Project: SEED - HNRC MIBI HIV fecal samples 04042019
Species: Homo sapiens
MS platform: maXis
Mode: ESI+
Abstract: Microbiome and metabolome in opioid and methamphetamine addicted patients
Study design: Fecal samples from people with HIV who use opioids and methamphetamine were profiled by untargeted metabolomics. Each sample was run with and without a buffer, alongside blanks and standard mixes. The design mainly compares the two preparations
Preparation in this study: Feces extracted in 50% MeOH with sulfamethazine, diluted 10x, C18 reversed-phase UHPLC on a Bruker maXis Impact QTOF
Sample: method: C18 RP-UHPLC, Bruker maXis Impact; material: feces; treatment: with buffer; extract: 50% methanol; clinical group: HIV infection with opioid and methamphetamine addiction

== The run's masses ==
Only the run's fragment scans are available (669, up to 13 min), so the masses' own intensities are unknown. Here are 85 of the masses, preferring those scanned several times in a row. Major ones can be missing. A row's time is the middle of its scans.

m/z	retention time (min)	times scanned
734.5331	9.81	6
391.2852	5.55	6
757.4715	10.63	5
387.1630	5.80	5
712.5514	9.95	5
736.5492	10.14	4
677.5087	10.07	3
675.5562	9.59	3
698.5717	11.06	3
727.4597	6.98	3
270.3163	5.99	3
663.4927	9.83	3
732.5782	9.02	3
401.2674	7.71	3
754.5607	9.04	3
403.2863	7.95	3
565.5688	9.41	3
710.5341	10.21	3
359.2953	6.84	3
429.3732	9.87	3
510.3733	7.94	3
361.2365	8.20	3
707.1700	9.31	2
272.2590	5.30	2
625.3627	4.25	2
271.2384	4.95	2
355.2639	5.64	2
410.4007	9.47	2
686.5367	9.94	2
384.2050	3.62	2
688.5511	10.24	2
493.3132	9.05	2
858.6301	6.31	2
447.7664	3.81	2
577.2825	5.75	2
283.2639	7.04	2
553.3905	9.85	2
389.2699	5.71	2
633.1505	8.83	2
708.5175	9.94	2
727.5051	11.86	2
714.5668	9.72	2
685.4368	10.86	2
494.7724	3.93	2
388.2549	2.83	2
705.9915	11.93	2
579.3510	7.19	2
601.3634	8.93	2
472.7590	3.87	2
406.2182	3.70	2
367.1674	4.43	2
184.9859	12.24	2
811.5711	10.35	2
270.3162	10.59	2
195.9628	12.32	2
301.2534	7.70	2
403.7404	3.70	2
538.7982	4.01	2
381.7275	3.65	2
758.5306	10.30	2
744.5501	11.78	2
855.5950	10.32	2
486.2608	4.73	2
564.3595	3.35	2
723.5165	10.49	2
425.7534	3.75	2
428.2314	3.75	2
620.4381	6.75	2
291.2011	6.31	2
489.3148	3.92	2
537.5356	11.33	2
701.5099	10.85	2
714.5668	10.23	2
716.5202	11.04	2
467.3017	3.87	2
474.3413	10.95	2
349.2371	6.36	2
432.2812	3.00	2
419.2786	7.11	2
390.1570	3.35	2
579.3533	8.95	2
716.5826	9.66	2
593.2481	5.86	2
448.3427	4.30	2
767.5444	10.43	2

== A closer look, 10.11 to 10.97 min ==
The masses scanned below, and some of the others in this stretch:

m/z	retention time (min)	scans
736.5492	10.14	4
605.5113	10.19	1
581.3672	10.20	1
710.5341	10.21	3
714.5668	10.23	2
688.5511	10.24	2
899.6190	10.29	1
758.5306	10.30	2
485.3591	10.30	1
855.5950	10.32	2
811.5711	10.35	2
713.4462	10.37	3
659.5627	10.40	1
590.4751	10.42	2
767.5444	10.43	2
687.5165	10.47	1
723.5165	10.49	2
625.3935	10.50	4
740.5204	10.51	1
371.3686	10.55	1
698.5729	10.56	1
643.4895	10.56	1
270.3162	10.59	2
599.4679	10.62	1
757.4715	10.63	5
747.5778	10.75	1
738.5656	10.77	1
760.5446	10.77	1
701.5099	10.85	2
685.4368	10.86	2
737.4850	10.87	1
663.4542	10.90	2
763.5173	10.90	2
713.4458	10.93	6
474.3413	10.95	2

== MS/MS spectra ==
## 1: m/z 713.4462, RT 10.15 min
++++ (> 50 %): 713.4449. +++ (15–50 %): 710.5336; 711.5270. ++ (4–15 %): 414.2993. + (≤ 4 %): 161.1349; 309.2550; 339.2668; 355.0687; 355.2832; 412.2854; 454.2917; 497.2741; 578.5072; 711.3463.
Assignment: Best ion formula, uncertain: C36H66NaO12+. Another ion of the same compound would help confirm this.

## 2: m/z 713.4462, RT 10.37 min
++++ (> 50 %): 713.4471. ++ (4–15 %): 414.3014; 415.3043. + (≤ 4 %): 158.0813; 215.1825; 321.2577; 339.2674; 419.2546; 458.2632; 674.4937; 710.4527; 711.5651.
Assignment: Best ion formula, uncertain: C36H66NaO12+. Another ion of the same compound would help confirm this.

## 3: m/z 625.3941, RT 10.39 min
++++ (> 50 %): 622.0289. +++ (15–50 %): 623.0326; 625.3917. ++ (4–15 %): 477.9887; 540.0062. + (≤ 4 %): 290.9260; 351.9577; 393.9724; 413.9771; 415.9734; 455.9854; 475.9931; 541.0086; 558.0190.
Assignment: Composition C32H58NaO10+; not identified further. Another ion of the same compound would help confirm this. Much of the strong signal is not assigned to this ion.

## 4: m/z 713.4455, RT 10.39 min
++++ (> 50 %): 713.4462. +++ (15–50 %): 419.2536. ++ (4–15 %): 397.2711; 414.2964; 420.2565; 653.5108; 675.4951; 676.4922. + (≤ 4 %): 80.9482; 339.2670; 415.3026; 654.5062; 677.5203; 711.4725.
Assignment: Best ion formula, uncertain: C36H66NaO12+. Another ion of the same compound would help confirm this.

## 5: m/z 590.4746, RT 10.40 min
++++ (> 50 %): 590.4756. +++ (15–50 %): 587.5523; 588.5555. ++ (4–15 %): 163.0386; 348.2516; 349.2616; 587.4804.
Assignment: Best ion formula, uncertain: C34H65NNaO5+.

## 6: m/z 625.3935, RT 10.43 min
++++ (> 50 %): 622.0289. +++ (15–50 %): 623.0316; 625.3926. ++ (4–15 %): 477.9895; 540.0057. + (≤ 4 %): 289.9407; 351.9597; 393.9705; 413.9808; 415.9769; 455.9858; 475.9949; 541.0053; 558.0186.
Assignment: Composition C32H58NaO10+; not identified further. Another ion of the same compound would help confirm this. Much of the strong signal is not assigned to this ion.

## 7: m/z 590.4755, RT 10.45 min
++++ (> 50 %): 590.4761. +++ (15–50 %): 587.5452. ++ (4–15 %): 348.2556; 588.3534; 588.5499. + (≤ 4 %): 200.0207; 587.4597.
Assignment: Best ion formula, uncertain: C34H65NNaO5+. A better scan would help confirm this.

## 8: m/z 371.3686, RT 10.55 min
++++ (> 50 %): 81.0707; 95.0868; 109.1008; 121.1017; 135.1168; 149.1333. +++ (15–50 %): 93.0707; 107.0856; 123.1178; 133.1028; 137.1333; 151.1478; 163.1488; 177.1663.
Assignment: Composition C27H47+; not identified further. Likely class: Steroids and steroid derivatives.
Peak assignments: 81.0707 C6H9+; 93.0707 C7H9+; 107.0856 C8H11+; 109.1008 C8H13+; 121.1017 C9H13+; 123.1178 C9H15+; 135.1168 C10H15+; 137.1333 C10H17+; 149.1333 C11H17+; 151.1478 C11H19+; 163.1488 C12H19+

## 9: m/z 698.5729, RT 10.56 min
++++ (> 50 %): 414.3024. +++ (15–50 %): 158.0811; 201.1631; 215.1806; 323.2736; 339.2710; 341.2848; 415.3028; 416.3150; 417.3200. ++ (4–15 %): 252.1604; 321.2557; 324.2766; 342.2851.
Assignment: C44H76NO5+; most likely C44H75NO5 as [M+H]+. No structure assigned. Likely class: Steroids and steroid derivatives. A better scan would help confirm this.
Possible structures for C44H75NO5 [M+H]+ (probability): 36% CCCCCCCCC=CCCCCCCCC(=O)OC1CCC2(C)C(CCC3C2CCC2(C)C(C(C)CCC(=O)NCC(=O)O)CCC32)C1; 4% CCCCCCCCC=CCCCCCCCC(=O)OC1CC2C(CCC3CCCCC32C)C2CCC(C(C)CCC(=O)NCC(=O)O)C12C (in silico); 60% other
Peak assignments: 158.0811 C7H12NO3+; 215.1806 C16H23+; 252.1604 C14H22NO3+; 323.2736 C24H35+; 341.2848 C24H37O+; 414.3024 C26H40NO3+; 416.3150 C26H42NO3+

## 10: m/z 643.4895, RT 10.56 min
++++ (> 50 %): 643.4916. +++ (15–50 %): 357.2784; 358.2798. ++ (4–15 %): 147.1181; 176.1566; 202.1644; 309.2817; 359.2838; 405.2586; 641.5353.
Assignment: Best ion formula, uncertain: C38H68NaO6+. A better scan would help confirm this.

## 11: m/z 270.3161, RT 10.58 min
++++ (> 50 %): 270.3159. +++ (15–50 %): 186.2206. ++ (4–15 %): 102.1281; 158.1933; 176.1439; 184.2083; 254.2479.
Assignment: Composition C18H40N+; not identified further. A better scan would help confirm this.

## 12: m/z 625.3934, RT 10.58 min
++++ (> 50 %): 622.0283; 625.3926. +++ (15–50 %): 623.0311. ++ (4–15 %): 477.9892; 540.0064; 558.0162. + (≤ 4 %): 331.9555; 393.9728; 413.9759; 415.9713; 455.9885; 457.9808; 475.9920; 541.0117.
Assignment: Best ion formula, uncertain: C32H58NaO10+. Another ion of the same compound would help confirm this. Much of the strong signal is not assigned to this ion.

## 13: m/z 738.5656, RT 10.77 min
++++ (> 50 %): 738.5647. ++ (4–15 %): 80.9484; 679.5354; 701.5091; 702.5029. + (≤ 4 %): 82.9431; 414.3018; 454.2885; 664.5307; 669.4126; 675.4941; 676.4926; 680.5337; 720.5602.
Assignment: Best ion formula, uncertain: C44H77NNaO6+. Another ion of the same compound would help confirm this.

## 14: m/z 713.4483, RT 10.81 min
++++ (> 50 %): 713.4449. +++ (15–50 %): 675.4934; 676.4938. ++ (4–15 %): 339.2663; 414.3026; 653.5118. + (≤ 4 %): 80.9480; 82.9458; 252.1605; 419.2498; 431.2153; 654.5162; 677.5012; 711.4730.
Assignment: Best ion formula, uncertain: C37H62N4NaO8+. A better scan would help confirm this.

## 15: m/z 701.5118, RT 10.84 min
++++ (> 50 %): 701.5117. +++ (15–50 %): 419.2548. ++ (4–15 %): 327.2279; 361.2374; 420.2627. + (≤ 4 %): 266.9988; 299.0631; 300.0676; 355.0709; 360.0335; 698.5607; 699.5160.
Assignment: Best ion formula, uncertain: C44H70NaO5+. A better scan would help confirm this.
Peak assignments: 419.2548 C26H36NaO3+; 420.2627 C26H37NaO3+•; 701.5117 C44H70NaO5+ (precursor)

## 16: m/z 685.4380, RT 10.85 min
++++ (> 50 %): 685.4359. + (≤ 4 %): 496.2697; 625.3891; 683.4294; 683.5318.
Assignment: Composition C42H63NaO4P+; not identified further. Another ion of the same compound would help confirm this.

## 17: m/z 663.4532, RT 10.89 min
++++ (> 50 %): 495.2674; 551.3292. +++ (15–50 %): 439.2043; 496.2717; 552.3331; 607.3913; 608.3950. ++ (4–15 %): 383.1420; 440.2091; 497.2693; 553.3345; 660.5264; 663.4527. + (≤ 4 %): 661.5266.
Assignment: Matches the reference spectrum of Tris(2,4-di-tert-butylphenyl)phosphate. Formula C42H63O4P, ion [M+H]+, structure CC(C)(C)c1ccc(OP(=O)(Oc2ccc(C(C)(C)C)cc2C(C)(C)C)Oc2ccc(C(C)(C)C)cc2C(C)(C)C)c(C(C)(C)C)c1. (Organic acids and derivatives > Organic phosphoric acids and derivatives).
Peak assignments: 383.1420 C22H24O4P+; 439.2043 C26H32O4P+; 495.2674 C30H40O4P+; 551.3292 C34H48O4P+; 607.3913 C38H56O4P+ (loss of C4H8); 663.4527 C42H64O4P+ (precursor)

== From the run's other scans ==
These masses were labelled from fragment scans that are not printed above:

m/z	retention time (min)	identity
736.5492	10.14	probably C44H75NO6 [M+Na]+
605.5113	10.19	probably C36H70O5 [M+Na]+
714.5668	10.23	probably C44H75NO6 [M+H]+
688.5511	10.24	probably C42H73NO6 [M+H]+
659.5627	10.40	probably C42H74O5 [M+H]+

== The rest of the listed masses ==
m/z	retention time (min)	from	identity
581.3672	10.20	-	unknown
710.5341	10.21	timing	probably [M+Na]+ of the molecule that gives 688.5511 (C42H73NO6)
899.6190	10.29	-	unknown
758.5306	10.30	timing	probably [M+2Na-H]+ of the molecule that gives 714.5668 (C44H75NO6)
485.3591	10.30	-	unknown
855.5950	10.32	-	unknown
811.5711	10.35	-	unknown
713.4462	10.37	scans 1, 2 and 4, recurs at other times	tentatively C36H66NaO12+ (perhaps background, or a peak's tail)
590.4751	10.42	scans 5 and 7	tentatively C34H65NNaO5+
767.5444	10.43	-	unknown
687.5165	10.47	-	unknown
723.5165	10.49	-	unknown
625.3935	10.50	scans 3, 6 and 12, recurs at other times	probably C32H58NaO10+ (the spectrum may be mixed) (perhaps background, or a peak's tail)
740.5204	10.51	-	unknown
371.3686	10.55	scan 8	C27H47+
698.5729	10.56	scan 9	probably C44H75NO5 [M+H]+
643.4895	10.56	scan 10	tentatively C38H68NaO6+
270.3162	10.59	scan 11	probably C18H40N+
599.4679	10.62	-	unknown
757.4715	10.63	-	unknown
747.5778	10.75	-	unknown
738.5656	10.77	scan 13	tentatively C44H77NNaO6+
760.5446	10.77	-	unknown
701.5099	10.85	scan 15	tentatively C44H70NaO5+
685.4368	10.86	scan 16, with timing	probably [M+Na]+ of the molecule that gives 663.4542 (putatively Tris(2,4-di-tert-butylphenyl)phosphate), usually a lab contaminant
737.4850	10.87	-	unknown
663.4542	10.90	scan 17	putatively Tris(2,4-di-tert-butylphenyl)phosphate, C42H63O4P [M+H]+, usually a lab contaminant
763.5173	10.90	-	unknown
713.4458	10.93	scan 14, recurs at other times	tentatively C37H62N4NaO8+ (perhaps background, or a peak's tail)
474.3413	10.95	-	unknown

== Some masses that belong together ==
- At 10.23 min, 2 masses probably come from one molecule, C44H75NO6: 714.5668 [M+H]+ and 758.5306 [M+2Na-H]+.
- At 10.24 min, 2 masses probably come from one molecule, C42H73NO6: 688.5511 [M+H]+ and 710.5341 [M+Na]+.
- At 10.90 min, 2 masses probably come from one molecule, putatively Tris(2,4-di-tert-butylphenyl)phosphate (C42H63O4P), usually a lab contaminant: 663.4542 [M+H]+ and 685.4368 [M+Na]+.